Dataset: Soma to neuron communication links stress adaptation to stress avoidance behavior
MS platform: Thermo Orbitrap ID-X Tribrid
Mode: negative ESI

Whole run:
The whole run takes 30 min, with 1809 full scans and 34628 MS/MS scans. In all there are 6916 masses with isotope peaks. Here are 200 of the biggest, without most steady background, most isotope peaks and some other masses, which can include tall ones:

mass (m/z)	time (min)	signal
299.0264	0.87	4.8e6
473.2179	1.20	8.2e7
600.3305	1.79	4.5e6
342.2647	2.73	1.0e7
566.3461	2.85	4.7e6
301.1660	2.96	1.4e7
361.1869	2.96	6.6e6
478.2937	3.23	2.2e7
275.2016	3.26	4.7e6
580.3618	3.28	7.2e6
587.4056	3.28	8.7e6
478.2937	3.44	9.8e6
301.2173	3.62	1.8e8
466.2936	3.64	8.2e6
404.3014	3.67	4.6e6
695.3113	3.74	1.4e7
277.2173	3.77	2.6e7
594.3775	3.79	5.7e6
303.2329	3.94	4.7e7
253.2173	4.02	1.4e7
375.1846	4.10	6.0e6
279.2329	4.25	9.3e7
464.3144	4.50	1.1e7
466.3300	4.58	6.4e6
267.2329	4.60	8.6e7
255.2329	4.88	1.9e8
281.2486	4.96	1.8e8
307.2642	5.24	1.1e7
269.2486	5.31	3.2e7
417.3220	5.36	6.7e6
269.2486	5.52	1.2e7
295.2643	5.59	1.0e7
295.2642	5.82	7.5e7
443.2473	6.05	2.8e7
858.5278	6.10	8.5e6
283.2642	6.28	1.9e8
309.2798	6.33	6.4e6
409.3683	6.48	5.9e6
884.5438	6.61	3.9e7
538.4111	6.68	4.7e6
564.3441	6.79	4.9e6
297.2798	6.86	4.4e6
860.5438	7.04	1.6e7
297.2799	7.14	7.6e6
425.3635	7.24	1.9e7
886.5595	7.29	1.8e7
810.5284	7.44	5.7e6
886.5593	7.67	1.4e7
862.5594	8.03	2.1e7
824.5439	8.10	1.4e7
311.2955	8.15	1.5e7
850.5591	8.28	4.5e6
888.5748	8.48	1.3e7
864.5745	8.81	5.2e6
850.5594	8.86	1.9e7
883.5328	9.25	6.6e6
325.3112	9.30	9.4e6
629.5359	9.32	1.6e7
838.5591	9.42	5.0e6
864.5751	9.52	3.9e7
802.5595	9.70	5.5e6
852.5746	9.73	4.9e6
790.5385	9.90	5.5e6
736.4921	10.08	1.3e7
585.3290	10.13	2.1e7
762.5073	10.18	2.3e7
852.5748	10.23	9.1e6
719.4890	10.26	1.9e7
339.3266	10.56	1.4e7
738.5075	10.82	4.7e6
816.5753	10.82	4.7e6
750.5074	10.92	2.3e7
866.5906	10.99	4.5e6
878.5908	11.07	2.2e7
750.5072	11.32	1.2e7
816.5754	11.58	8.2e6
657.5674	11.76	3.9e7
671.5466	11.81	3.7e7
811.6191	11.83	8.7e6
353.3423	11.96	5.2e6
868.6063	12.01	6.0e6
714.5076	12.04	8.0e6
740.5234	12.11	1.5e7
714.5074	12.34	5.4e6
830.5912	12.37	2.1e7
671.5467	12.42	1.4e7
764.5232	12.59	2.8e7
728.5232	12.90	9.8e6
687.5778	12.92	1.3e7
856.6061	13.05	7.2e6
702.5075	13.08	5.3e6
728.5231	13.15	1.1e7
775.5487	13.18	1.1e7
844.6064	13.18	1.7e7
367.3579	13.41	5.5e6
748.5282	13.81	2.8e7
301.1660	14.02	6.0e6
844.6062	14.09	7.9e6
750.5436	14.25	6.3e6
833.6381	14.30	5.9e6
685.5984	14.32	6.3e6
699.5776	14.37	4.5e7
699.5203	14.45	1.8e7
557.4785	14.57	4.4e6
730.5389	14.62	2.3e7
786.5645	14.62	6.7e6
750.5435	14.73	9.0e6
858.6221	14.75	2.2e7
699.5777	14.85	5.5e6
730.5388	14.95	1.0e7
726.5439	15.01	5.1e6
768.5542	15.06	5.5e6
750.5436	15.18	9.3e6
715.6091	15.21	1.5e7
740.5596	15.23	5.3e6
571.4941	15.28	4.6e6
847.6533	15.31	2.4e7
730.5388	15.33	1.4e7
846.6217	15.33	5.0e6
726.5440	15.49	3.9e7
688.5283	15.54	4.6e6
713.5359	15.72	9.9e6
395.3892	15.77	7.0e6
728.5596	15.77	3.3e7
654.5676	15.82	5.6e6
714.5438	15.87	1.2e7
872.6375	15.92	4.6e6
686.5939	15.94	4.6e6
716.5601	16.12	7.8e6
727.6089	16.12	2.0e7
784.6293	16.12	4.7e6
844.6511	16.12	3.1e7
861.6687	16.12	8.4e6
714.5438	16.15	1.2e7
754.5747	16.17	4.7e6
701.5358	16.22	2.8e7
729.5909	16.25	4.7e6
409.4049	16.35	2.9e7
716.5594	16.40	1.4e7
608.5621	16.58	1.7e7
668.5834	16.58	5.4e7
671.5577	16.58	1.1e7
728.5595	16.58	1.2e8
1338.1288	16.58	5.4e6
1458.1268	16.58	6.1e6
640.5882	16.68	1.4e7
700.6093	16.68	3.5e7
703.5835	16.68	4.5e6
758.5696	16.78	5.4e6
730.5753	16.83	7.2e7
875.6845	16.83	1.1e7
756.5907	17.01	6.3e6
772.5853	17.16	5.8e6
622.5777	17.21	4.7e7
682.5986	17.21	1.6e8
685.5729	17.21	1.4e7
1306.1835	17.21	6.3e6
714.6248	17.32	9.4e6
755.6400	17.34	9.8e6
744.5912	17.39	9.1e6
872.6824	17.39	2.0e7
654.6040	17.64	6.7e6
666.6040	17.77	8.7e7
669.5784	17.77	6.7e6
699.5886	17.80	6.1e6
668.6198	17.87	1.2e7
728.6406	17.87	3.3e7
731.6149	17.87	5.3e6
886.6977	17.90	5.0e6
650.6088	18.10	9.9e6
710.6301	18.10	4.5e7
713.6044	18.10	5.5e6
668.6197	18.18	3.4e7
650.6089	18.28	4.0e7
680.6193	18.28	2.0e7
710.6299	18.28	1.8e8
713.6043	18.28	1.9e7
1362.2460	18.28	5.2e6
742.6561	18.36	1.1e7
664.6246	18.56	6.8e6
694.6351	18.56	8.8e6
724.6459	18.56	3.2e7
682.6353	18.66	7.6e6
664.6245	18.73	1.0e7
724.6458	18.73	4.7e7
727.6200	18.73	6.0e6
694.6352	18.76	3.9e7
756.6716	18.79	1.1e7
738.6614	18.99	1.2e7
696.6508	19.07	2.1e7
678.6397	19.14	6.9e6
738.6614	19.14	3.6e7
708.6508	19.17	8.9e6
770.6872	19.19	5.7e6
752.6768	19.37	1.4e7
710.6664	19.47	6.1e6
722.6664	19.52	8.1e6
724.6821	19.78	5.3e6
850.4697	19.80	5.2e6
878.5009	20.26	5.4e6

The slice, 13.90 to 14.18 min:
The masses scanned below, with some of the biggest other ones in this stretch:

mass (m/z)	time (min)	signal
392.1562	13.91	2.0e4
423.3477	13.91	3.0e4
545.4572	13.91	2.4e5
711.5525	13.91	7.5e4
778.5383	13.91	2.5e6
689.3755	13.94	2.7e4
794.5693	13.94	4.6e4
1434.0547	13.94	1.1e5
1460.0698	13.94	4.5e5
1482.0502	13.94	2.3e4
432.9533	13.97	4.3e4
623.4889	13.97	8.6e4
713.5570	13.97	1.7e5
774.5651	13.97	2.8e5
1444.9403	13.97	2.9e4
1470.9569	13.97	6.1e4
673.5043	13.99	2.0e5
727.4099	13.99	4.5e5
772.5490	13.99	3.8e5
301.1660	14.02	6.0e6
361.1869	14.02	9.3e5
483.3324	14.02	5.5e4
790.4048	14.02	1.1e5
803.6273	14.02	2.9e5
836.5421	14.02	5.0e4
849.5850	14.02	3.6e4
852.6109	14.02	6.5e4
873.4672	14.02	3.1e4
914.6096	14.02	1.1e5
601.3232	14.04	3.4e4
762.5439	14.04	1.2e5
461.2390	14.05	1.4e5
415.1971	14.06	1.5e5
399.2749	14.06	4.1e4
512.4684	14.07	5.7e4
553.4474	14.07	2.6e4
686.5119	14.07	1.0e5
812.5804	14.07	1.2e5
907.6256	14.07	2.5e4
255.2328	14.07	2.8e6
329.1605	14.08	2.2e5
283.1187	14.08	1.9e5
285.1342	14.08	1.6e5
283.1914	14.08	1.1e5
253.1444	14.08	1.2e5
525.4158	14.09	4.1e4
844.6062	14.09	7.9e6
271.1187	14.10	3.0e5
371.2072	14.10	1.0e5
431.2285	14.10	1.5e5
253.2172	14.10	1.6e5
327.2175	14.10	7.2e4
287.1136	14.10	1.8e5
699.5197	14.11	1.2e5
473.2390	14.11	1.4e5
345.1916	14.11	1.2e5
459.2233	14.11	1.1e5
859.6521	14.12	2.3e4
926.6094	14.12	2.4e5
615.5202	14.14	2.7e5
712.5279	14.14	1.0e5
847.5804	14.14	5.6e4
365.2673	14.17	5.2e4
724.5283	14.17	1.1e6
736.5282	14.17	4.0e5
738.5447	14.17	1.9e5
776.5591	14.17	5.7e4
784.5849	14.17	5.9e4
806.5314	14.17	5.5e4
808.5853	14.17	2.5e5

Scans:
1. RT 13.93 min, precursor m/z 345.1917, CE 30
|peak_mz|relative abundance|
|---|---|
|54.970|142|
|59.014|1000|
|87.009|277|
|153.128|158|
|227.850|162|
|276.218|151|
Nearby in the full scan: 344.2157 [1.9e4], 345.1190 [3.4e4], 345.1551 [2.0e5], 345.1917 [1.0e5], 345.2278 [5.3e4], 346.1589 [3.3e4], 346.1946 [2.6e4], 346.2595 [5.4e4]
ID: Ion formula C17H29O7-; adduct and structure open. A better scan would help confirm this. The spectrum may be mixed.
Peak formulas, by exact mass:
153.128 C10H17O-
87.009 C3H3O3-
59.014 C2H3O2-

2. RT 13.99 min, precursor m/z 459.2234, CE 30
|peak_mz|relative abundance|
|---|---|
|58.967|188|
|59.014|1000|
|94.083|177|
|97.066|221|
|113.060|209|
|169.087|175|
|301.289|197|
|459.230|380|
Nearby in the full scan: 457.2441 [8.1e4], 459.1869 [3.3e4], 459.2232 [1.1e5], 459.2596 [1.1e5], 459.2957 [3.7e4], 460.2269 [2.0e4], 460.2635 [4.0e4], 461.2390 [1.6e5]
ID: Ion formula C22H35O10-; adduct and structure open.
Peak formulas, by exact mass:
169.087 C9H13O3-
113.060 C6H9O2-
97.066 C6H9O-
59.014 C2H3O2-

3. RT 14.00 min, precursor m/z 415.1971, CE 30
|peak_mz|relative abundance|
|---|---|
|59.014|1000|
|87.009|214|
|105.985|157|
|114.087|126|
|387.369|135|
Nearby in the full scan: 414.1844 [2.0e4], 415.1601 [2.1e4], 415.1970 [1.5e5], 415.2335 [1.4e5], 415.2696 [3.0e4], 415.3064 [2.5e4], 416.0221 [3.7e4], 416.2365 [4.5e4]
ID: Best ion formula, uncertain: C20H31O9-. The spectrum may be mixed.
Peak formulas, by exact mass:
87.009 C3H3O3-
59.014 C2H3O2-

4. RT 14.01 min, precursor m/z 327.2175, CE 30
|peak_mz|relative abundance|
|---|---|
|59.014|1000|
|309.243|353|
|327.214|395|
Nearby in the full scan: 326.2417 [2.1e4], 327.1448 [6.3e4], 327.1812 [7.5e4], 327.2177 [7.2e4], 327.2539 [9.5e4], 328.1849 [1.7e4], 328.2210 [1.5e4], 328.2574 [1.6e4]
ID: Best ion formula, uncertain: C18H31O5-. A better scan would help confirm this. The spectrum may be mixed.
Peak formulas, by exact mass:
327.214 C18H31O5- precursor
59.014 C2H3O2-

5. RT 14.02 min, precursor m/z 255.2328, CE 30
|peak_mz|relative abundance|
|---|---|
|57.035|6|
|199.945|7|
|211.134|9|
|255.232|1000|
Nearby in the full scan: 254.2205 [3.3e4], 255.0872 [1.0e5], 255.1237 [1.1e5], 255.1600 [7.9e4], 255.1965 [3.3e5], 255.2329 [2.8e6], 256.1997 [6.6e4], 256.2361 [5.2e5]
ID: Best ion formula, uncertain: C16H31O2-. A better scan would help confirm this.

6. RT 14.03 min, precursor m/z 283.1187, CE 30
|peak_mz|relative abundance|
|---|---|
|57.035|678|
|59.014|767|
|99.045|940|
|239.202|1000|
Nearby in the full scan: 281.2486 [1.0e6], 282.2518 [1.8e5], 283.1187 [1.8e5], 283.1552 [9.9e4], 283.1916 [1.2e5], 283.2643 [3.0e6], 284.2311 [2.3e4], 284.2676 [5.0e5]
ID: Best ion formula, uncertain: C14H19O6-. The spectrum may be mixed.
Peak formulas, by exact mass:
99.045 C5H7O2-
59.014 C2H3O2-
57.035 C3H5O-

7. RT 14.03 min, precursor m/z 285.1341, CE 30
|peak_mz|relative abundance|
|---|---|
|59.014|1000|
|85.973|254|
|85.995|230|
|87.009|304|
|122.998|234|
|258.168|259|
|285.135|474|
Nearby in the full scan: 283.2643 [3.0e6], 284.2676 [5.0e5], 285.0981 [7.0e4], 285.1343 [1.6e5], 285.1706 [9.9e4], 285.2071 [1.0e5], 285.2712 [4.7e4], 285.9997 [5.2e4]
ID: Best ion formula, uncertain: C14H21O6-. The spectrum may be mixed.
Peak formulas, by exact mass:
285.135 C14H21O6- precursor
87.009 C3H3O3-
59.014 C2H3O2-

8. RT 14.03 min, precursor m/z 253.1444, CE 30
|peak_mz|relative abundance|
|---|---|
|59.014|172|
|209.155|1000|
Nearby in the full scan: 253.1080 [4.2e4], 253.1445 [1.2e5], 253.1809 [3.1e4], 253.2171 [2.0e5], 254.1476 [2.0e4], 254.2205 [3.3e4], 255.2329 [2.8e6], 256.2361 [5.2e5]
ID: Ion C14H21O4-, likely [M-H]- of C14H22O4; structure open. The spectrum may be mixed.
Ranked candidates for C14H22O4 [M-H]-:
C=C1C(=O)OC(CCCCCCCC)C1C(=O)O 0.14
something else 0.86
Peak formulas, by exact mass:
209.155 C13H21O2-
59.014 C2H3O2-

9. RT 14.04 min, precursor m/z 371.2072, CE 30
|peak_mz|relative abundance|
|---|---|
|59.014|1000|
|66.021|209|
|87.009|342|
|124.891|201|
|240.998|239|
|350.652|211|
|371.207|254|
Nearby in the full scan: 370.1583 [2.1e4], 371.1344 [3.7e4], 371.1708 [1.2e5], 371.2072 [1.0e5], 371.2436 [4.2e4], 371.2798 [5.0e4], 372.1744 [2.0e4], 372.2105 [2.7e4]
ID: Best ion formula, uncertain: C19H31O7-. The spectrum may be mixed.
Peak formulas, by exact mass:
371.207 C19H31O7- precursor
87.009 C3H3O3-
59.014 C2H3O2-

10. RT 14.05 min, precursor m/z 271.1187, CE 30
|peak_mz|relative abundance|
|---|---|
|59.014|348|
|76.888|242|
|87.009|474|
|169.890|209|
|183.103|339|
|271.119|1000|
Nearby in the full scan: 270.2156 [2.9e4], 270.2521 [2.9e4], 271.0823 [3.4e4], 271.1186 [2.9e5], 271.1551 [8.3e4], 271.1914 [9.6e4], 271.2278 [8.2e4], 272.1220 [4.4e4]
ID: Best ion formula, uncertain: C13H19O6-. The spectrum may be mixed.
Peak formulas, by exact mass:
271.119 C13H19O6- precursor
183.103 C10H15O3-
87.009 C3H3O3-
59.014 C2H3O2-

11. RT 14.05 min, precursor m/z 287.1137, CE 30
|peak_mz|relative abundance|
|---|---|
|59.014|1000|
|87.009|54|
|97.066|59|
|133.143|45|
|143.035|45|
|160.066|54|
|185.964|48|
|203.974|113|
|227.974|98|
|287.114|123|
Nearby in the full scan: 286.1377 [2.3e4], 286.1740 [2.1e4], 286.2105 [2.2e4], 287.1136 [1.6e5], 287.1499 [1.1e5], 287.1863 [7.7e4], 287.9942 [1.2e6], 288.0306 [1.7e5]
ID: Best ion formula, uncertain: C13H19O7-. The spectrum may be mixed.
Peak formulas, by exact mass:
287.114 C13H19O7- precursor
143.035 C6H7O4-
97.066 C6H9O-
87.009 C3H3O3-
59.014 C2H3O2-

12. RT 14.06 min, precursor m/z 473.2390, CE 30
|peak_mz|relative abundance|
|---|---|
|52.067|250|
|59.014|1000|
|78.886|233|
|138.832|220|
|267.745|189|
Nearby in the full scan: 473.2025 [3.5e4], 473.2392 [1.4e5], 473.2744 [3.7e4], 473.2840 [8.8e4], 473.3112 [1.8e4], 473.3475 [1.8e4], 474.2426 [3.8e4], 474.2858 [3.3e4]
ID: Best ion formula, uncertain: C23H37O10-. A better scan would help confirm this. The spectrum may be mixed.
Peak formulas, by exact mass:
59.014 C2H3O2-

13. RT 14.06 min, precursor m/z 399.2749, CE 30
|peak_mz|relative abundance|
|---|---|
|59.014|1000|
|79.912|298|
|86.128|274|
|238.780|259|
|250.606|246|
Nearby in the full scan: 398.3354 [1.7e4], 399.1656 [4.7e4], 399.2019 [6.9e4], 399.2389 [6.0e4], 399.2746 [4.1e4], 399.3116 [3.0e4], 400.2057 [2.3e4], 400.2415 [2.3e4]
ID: Ion formula C22H39O6-; adduct and structure open. Much of the strong signal is not assigned to this ion. The spectrum may be mixed.

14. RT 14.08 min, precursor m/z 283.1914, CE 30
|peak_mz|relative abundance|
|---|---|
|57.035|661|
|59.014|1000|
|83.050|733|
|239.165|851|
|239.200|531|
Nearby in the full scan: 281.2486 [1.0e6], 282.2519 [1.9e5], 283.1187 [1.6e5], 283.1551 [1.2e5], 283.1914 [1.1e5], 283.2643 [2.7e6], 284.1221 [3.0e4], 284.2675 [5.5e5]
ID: Ion C16H27O4-, likely [M-H]- of C16H28O4; structure open. The spectrum may be mixed.
Peak formulas, by exact mass:
239.165 C14H23O3-
83.050 C5H7O-
59.014 C2H3O2-
57.035 C3H5O-

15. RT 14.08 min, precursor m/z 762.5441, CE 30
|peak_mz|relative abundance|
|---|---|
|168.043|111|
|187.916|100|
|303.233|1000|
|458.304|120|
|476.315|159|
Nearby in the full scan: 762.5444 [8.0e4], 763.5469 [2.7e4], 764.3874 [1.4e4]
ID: Ion C44H77NO7P-, likely [M-H]- of C44H78NO7P; structure open.
Peak formulas, by exact mass:
476.315 C24H47NO6P-
458.304 C24H45NO5P-
303.233 C20H31O2-
168.043 C4H11NO4P-

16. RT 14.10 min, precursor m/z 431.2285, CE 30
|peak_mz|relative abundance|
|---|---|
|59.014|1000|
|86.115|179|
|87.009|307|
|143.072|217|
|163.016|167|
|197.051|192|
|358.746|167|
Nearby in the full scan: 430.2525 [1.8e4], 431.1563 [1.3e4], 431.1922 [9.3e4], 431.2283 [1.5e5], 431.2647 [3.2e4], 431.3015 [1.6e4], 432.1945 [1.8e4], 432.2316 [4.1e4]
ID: Best ion formula, uncertain: C21H35O9-. The spectrum may be mixed.
Peak formulas, by exact mass:
143.072 C7H11O3-
87.009 C3H3O3-
59.014 C2H3O2-

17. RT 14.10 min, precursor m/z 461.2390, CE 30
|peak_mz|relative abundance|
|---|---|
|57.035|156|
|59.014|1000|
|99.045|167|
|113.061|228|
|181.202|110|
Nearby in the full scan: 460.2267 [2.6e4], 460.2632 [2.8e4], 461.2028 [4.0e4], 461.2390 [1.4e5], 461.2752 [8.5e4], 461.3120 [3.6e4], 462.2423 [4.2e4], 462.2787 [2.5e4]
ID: Best ion formula, uncertain: C22H37O10-. The spectrum may be mixed.
Peak formulas, by exact mass:
113.061 C6H9O2-
99.045 C5H7O2-
59.014 C2H3O2-
57.035 C3H5O-

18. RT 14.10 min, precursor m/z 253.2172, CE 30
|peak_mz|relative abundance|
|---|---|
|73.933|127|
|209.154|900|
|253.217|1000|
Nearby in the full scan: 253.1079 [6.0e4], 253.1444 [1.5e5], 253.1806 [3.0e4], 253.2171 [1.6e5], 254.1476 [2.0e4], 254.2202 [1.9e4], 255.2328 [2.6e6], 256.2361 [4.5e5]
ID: Ion formula C16H29O2-; adduct and structure open. A better scan would help confirm this. The spectrum may be mixed.
Peak formulas, by exact mass:
253.217 C16H29O2- precursor
209.154 C13H21O2-

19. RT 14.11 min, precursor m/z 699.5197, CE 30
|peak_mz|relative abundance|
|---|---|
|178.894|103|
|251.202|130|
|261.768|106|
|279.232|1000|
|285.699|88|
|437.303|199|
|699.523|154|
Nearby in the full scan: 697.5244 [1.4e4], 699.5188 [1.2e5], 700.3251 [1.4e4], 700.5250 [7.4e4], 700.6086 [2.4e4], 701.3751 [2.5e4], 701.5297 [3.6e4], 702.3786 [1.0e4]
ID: Best ion formula, uncertain: C43H71O7-. A better scan would help confirm this.
Peak formulas, by exact mass:
699.523 C43H71O7- precursor
279.232 C18H31O2-
251.202 C16H27O2-

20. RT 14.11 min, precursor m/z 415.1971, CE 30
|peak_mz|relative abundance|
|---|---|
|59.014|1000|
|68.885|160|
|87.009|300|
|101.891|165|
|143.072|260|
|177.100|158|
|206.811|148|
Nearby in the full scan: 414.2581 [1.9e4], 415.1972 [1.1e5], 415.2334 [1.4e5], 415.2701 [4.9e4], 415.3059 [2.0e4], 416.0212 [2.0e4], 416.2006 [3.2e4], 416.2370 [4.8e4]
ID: Best ion formula, uncertain: C20H31O9-. The spectrum may be mixed.
Peak formulas, by exact mass:
143.072 C7H11O3-
87.009 C3H3O3-
59.014 C2H3O2-

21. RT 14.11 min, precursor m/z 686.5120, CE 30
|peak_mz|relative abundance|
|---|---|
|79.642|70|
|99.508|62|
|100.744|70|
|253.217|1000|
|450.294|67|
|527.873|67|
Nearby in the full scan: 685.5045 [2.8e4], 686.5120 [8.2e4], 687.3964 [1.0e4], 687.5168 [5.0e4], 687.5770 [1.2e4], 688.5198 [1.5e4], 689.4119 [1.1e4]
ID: Likely the lipid PC O-30:2 (C38H74NO7P, [M-H]-).
Peak formulas, by exact mass:
253.217 C16H29O2-

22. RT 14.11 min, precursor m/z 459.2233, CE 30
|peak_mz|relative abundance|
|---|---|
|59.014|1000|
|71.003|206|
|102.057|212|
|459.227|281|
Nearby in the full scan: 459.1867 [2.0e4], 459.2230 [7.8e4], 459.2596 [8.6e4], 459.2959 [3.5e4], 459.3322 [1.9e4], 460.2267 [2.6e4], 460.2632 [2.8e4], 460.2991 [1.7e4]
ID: Ion formula C22H35O10-; adduct and structure open. A better scan would help confirm this. The spectrum may be mixed.
Peak formulas, by exact mass:
459.227 C22H35O10- precursor
59.014 C2H3O2-

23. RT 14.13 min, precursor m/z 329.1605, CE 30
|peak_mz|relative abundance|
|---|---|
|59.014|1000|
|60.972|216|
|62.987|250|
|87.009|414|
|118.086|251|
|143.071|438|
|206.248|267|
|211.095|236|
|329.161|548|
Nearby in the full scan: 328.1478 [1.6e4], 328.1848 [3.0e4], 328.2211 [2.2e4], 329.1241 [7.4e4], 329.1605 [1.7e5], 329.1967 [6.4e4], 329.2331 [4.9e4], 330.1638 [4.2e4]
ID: Best ion formula, uncertain: C16H25O7-. A better scan would help confirm this. The spectrum may be mixed.
Peak formulas, by exact mass:
329.161 C16H25O7- precursor
143.071 C7H11O3-
87.009 C3H3O3-
59.014 C2H3O2-

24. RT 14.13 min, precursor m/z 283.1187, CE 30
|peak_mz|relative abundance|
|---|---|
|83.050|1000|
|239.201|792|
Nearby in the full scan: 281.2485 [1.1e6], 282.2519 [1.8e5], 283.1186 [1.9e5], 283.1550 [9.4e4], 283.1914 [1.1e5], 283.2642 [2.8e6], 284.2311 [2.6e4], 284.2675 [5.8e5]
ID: Best ion formula, uncertain: C14H19O6-. A better scan would help confirm this. The spectrum may be mixed.
Peak formulas, by exact mass:
83.050 C5H7O-

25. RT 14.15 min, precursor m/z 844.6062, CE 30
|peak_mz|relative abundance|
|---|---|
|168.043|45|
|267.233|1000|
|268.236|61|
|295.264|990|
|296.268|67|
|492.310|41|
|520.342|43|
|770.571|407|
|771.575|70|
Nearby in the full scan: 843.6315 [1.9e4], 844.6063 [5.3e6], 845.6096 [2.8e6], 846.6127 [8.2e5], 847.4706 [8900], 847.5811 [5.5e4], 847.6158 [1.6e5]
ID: The fragments point to phosphatidylcholine: PC 17:1_19:1, C44H84NO8P, [M+CH3COO]-.
Peak formulas, by exact mass:
770.571 C43H81NO8P-
520.342 C26H51NO7P-
492.310 C24H47NO7P-
295.264 C19H35O2-
267.233 C17H31O2-
168.043 C4H11NO4P-

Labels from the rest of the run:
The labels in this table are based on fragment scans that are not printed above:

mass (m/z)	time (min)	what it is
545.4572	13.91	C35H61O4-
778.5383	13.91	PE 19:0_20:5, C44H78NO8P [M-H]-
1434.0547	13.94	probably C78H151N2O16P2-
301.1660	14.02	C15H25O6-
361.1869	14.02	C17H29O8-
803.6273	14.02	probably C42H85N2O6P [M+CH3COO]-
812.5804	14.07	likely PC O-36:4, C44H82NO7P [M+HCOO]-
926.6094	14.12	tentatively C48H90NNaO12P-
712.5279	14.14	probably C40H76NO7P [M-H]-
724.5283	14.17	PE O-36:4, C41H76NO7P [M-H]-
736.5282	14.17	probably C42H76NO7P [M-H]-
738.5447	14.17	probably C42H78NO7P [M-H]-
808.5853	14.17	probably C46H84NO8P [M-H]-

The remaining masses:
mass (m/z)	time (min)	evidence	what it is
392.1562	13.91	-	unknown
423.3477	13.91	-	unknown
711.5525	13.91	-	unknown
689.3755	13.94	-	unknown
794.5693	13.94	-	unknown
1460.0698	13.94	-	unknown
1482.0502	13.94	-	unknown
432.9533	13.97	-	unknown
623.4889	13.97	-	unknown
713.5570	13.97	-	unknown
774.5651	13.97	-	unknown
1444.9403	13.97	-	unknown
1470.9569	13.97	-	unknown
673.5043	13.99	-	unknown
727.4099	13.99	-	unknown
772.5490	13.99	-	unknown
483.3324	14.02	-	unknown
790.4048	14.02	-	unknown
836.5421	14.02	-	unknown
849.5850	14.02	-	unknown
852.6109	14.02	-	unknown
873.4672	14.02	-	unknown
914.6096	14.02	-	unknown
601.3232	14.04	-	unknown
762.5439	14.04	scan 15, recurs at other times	probably C44H78NO7P [M-H]- (perhaps background, or a peak's tail)
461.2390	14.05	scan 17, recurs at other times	tentatively C22H37O10- (the spectrum may be mixed) (perhaps background, or a peak's tail)
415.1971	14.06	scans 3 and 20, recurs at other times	tentatively C20H31O9- (the spectrum may be mixed) (perhaps background, or a peak's tail)
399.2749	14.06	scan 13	probably C22H39O6- (the spectrum may be mixed)
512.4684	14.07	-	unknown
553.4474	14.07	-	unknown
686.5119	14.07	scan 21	likely PC O-30:2, C38H74NO7P [M-H]-
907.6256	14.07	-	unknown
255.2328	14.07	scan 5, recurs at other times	tentatively C16H31O2- (perhaps background, or a peak's tail)
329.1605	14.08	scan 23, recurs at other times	tentatively C16H25O7- (the spectrum may be mixed) (perhaps background, or a peak's tail)
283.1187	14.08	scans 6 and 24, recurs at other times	tentatively C14H19O6- (the spectrum may be mixed) (perhaps background, or a peak's tail)
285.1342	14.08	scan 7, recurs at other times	tentatively C14H21O6- (the spectrum may be mixed) (perhaps background, or a peak's tail)
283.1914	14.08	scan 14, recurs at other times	probably C16H28O4 [M-H]- (the spectrum may be mixed) (perhaps background, or a peak's tail)
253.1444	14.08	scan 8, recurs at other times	probably C14H22O4 [M-H]- (the spectrum may be mixed) (perhaps background, or a peak's tail)
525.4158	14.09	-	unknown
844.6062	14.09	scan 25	PC 17:1_19:1, C44H84NO8P [M+CH3COO]-
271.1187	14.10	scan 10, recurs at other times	tentatively C13H19O6- (the spectrum may be mixed) (perhaps background, or a peak's tail)
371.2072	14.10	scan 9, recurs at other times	tentatively C19H31O7- (the spectrum may be mixed) (perhaps background, or a peak's tail)
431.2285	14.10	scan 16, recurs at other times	tentatively C21H35O9- (the spectrum may be mixed) (perhaps background, or a peak's tail)
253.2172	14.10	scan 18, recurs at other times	probably C16H29O2- (the spectrum may be mixed) (perhaps background, or a peak's tail)
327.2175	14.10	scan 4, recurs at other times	tentatively C18H31O5- (the spectrum may be mixed) (perhaps background, or a peak's tail)
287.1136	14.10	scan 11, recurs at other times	tentatively C13H19O7- (the spectrum may be mixed) (perhaps background, or a peak's tail)
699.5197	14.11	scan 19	tentatively C43H71O7-
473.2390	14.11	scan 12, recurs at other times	tentatively C23H37O10- (the spectrum may be mixed) (perhaps background, or a peak's tail)
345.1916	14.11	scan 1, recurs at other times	probably C17H29O7- (the spectrum may be mixed) (perhaps background, or a peak's tail)
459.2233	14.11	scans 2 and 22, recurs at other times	C22H35O10- (perhaps background, or a peak's tail)
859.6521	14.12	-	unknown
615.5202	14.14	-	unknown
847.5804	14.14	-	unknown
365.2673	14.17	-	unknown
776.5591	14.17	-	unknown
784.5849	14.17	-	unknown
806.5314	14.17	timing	probably [M-H+CH3COONa]- of the molecule that gives 724.5283 (PE O-36:4)

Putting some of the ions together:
- At 14.17 min, 2 masses probably come from one molecule, PE O-36:4 (C41H76NO7P): 724.5283 [M-H]- and 806.5314 [M-H+CH3COONa]-.